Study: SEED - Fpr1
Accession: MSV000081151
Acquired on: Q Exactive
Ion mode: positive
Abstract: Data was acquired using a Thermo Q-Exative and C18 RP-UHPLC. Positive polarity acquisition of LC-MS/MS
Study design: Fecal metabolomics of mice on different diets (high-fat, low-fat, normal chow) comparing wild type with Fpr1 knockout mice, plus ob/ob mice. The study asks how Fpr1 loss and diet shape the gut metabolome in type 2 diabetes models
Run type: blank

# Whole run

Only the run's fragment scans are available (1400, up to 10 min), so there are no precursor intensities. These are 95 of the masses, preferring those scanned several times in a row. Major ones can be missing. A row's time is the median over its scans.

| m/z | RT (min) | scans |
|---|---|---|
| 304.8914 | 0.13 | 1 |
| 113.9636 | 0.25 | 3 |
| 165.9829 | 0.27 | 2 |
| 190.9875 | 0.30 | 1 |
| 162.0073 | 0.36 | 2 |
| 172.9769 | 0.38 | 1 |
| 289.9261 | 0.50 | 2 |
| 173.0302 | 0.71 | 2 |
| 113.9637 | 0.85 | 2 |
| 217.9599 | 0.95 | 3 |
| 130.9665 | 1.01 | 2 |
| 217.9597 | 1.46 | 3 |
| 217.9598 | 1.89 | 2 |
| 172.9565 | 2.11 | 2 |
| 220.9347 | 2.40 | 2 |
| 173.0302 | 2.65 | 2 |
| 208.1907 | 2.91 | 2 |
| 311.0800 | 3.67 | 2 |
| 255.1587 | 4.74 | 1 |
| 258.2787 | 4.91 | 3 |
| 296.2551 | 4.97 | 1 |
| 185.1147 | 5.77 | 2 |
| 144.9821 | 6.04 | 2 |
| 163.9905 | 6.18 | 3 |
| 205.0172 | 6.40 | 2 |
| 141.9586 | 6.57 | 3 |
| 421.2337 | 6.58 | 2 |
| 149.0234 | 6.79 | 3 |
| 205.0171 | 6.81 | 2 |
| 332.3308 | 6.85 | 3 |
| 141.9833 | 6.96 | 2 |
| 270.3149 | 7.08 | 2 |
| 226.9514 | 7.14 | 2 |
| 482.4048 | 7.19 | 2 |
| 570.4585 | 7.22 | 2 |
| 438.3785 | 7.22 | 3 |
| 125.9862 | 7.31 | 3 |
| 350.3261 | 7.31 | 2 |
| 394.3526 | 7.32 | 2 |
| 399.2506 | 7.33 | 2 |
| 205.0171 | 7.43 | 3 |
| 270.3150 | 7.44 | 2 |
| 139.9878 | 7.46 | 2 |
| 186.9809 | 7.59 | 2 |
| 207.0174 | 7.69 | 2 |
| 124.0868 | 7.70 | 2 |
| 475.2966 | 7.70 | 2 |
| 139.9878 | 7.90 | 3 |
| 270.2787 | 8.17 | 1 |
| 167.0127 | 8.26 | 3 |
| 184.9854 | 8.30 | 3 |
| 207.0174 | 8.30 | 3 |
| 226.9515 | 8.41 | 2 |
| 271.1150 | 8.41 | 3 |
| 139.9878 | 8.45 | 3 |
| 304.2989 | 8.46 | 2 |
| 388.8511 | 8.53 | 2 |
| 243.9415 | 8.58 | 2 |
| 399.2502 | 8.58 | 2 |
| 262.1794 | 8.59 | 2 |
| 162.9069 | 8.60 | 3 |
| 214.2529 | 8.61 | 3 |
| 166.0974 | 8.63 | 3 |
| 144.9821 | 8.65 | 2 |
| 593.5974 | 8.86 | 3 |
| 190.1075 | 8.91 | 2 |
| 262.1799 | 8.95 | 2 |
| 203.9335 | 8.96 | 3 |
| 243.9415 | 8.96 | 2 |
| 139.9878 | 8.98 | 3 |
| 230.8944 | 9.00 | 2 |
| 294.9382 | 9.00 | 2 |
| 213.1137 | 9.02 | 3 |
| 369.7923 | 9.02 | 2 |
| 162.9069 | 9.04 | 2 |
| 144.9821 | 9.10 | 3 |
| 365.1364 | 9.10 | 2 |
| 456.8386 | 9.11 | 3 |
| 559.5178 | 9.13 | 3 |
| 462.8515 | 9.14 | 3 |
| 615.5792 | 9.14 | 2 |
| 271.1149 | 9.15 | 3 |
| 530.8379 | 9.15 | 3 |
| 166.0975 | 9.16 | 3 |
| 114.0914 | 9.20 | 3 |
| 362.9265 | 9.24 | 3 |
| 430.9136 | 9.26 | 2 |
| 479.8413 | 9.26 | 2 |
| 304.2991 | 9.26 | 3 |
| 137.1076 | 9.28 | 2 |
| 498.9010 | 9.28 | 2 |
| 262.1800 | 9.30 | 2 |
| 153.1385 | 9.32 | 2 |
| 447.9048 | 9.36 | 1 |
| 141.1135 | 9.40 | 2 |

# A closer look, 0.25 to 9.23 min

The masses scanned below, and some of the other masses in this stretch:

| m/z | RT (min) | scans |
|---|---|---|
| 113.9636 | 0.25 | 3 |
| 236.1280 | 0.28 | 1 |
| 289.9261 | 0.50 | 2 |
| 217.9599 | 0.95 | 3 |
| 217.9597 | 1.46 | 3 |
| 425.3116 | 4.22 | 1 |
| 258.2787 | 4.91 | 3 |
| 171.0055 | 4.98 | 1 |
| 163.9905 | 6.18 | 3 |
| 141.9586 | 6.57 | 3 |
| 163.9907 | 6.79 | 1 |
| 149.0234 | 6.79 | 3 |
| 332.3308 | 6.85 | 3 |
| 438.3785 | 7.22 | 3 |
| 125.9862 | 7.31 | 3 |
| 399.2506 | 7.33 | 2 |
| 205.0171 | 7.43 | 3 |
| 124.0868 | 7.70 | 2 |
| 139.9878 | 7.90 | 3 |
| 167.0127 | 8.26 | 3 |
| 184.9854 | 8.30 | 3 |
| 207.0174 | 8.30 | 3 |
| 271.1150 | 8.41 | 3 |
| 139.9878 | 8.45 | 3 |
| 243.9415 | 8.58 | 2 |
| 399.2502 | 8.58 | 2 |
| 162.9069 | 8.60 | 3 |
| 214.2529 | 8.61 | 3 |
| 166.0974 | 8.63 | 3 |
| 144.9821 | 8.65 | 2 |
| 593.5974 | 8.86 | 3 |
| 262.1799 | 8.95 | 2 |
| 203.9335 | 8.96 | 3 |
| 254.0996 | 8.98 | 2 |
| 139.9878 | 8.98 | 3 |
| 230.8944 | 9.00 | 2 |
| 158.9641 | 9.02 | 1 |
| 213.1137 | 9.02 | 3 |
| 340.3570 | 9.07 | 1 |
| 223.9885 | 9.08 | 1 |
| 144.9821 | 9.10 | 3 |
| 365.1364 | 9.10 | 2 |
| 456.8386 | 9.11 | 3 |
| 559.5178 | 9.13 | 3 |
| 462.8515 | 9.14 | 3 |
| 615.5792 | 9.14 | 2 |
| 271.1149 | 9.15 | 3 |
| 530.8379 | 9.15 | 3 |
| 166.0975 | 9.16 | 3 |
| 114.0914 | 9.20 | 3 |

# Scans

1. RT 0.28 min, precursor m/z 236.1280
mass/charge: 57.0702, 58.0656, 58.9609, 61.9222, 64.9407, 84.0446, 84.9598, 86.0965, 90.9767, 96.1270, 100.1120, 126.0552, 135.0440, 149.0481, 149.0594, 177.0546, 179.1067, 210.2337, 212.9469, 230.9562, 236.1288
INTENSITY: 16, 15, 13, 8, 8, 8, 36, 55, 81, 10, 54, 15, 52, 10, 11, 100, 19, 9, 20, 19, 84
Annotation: Best ion formula, uncertain: C13H18NO3+. (p = 0.80).
Fragment ions:
  m/z 57.0702 C4H9+ (C9H9NO3 lost)
  m/z 58.0656 C3H8N+ (C10H10O3 lost)
  m/z 84.0446 C4H6NO+ (C9H12O2 lost)
  m/z 86.0965 C5H12N+ (C8H6O3 lost)
  m/z 100.1120 C6H14N+ (C7H4O3 lost)
  m/z 126.0552 C6H8NO2+ (C7H10O lost)
  m/z 135.0440 C8H7O2+ (C5H11NO lost)
  m/z 149.0594 C9H9O2+ (C4H9NO lost)
  m/z 177.0546 C10H9O3+ (C3H9N lost)
  m/z 179.1067 C11H15O2+ (C2H3NO lost)
  m/z 236.1288 precursor

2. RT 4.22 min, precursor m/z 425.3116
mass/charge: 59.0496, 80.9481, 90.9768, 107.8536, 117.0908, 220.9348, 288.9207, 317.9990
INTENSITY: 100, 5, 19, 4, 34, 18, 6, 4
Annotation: Likely PPG (7), CC(O)COC(C)COC(C)COC(C)COC(C)COC(C)COC(C)CO (C21H44O8, [M+H]+). (p = 0.73). Class: Organooxygen compounds.
Ranked candidates for C21H44O8 [M+H]+:
  PPG (7), CC(O)COC(C)COC(C)COC(C)COC(C)COC(C)COC(C)CO 73%
  something else 27%
Fragment ions:
  m/z 59.0496 C3H7O+
  m/z 117.0908 C6H13O2+

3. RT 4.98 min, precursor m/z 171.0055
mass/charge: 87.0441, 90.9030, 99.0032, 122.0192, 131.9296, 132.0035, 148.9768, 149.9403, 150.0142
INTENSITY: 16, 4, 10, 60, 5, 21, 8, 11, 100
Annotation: Best ion formula, uncertain: C8H4NaO3+. Another ion of the same compound would help confirm this. Some main peaks are unassigned, so the spectrum may be mixed.

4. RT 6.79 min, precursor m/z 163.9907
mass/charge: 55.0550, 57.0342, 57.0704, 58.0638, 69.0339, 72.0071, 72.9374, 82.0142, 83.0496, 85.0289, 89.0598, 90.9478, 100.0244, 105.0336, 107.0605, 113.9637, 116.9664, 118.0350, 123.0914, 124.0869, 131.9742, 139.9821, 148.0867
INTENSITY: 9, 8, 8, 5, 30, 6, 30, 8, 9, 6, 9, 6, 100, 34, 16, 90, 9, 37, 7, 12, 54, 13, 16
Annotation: Likely iron adduct ion: FeC5H6N3+. (p = 0.88)

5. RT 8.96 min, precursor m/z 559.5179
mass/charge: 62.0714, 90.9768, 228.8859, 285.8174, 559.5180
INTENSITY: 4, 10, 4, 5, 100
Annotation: Likely inorganic or metal-containing ion. (p = 0.65)

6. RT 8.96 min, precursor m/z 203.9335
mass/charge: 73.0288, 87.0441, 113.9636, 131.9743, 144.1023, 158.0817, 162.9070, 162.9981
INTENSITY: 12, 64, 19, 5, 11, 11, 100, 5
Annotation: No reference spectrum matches. Formula: undetermined.

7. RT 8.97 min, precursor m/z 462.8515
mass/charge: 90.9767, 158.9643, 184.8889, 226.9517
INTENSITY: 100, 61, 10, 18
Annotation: Likely salt cluster ion: C4H8O10Cl2Na6K+. (p = 0.87)

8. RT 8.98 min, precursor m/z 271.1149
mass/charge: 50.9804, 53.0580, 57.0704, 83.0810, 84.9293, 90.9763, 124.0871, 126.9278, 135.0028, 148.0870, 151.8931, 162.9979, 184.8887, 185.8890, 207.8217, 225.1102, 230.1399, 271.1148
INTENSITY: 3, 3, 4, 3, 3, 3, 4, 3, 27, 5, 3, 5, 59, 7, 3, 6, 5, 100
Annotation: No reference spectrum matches. Formula: undetermined. Precursor loses CH2O2 to 225.1102.

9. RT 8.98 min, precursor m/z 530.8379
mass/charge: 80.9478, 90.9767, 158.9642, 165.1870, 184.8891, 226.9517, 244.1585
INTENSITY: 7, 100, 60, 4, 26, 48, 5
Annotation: Likely salt cluster ion: C5H9O12Cl2Na7K+. (p = 0.85)

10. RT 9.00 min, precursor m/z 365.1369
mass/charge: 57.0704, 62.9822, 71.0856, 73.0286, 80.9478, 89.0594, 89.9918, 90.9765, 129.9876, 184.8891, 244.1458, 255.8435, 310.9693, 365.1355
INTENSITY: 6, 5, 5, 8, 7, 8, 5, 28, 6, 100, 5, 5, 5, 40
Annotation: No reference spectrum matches. Formula: undetermined.

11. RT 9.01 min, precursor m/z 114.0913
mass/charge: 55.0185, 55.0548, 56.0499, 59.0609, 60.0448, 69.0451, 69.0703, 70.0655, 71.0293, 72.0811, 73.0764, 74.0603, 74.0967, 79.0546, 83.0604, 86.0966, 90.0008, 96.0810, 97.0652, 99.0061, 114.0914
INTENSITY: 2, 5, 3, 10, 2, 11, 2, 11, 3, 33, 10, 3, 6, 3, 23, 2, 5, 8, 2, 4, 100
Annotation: [M+H]+ of C6H11NO; best candidate, uncertain: Caprolactam, OC1=NCCCCC1.

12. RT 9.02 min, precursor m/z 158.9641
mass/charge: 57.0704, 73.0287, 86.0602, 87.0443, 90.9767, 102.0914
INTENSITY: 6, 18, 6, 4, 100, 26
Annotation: Likely salt cluster ion. A better scan would help confirm this. (p = 0.78)

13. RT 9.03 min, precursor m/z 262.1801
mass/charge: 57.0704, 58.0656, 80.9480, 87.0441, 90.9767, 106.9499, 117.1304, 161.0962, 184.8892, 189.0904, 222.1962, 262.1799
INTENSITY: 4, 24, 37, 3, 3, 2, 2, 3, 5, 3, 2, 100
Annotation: Best ion formula, uncertain: C16H24NO2+. A better scan would help confirm this.

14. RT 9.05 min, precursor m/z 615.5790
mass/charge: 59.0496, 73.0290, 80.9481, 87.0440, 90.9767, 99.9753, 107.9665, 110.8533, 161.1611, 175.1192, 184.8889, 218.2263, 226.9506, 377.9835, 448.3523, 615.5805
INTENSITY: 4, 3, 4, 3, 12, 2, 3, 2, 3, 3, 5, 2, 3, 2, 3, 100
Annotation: Likely inorganic or metal-containing ion. A better scan would help confirm this. (p = 0.78)

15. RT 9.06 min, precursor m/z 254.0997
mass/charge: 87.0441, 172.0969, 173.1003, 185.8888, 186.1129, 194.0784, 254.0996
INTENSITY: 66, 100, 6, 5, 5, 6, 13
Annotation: [M+Na]+ of C10H17NO5; best candidate, uncertain: 2-[acetyl(2-acetyloxyethyl)amino]ethyl acetate, CC(=O)OCCN(CCOC(C)=O)C(C)=O. (p = 0.65).
Ranked candidates for C10H17NO5 [M+Na]+:
  2-[acetyl(2-acetyloxyethyl)amino]ethyl acetate, CC(=O)OCCN(CCOC(C)=O)C(C)=O 65%
  something else 35%
Fragment ions:
  m/z 87.0441 C4H7O2+ (C6H10NNaO3 lost)
  m/z 172.0969 C8H14NO3+ (C2H3NaO2 lost)
  m/z 186.1129 C9H16NO3+ (CHNaO2 lost)
  m/z 194.0784 C8H13NNaO3+ (C2H4O2 lost)
  m/z 254.0996 precursor

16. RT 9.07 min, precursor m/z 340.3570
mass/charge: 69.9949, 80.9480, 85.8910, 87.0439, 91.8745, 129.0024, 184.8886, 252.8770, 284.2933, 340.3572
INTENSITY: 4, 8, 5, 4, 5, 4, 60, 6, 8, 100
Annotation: Composition C22H46NO+; not identified further. A better scan would help confirm this.

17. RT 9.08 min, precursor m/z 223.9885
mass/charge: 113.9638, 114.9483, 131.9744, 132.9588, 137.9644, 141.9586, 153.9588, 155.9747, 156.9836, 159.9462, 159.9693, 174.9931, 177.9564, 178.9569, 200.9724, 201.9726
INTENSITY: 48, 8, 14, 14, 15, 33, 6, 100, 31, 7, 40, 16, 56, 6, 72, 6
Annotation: Likely inorganic or metal-containing ion. (p = 0.80)

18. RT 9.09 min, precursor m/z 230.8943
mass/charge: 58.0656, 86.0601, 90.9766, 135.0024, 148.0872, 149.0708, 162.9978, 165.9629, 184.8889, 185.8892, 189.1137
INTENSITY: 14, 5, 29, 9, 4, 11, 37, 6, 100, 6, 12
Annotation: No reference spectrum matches. Formula: undetermined. Precursor loses CH2O2 to 184.8889.

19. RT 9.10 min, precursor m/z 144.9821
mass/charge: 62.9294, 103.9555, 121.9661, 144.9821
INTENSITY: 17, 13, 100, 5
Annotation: Likely inorganic or metal-containing ion. (p = 0.80)

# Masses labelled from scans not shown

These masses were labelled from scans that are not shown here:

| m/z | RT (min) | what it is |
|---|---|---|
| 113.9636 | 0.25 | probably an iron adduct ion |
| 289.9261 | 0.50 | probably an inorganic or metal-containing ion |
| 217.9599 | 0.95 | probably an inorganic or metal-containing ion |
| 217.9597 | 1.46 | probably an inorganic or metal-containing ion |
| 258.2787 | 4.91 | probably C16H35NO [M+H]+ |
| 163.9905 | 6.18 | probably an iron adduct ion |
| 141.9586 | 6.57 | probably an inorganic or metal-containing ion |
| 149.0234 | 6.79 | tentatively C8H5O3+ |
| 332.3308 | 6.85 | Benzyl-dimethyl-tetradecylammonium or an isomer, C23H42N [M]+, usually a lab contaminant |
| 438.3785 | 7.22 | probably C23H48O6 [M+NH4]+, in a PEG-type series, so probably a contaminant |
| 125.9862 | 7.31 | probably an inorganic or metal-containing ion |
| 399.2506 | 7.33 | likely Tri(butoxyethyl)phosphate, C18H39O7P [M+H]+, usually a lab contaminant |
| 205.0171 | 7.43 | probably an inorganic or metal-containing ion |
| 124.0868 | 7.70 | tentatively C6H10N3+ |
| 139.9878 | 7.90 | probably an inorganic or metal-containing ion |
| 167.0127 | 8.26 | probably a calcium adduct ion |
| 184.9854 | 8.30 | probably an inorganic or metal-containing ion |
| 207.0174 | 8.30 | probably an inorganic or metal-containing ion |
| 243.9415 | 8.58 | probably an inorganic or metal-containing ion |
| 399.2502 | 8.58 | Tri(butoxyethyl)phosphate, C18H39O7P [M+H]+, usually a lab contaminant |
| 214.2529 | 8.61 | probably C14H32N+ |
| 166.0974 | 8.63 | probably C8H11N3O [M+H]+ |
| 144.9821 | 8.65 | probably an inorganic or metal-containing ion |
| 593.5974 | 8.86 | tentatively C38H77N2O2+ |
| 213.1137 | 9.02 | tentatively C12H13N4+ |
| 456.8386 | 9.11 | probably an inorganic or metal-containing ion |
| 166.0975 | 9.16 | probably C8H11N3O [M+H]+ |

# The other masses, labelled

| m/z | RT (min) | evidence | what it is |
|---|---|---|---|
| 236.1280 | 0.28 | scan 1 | tentatively C13H18NO3+ |
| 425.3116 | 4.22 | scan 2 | likely PPG (7), C21H44O8 [M+H]+, usually a lab contaminant |
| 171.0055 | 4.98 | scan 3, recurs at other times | tentatively C8H4NaO3+ (the spectrum may be mixed) (perhaps background, or a peak's tail) |
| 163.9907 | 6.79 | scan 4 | probably an iron adduct ion |
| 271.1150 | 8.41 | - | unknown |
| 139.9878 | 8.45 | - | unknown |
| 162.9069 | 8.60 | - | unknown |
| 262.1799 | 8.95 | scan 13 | tentatively C16H24NO2+ |
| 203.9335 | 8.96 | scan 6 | unknown |
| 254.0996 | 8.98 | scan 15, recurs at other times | tentatively 2-[acetyl(2-acetyloxyethyl)amino]ethyl acetate, C10H17NO5 [M+Na]+, usually a lab contaminant (perhaps background, or a peak's tail) |
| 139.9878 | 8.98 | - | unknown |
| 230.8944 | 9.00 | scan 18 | unknown |
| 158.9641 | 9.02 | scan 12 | probably a salt cluster ion |
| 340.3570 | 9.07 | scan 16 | probably C22H46NO+ |
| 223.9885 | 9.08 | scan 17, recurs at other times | probably an inorganic or metal-containing ion (perhaps background, or a peak's tail) |
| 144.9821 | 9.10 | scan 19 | probably an inorganic or metal-containing ion |
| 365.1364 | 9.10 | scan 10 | unknown |
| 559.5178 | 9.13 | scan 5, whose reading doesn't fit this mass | unknown |
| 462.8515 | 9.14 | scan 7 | probably a salt cluster ion |
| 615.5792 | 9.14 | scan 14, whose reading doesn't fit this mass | unknown |
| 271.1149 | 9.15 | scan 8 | unknown |
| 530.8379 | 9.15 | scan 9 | probably a salt cluster ion |
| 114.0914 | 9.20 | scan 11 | tentatively Caprolactam, C6H11NO [M+H]+, usually a lab contaminant |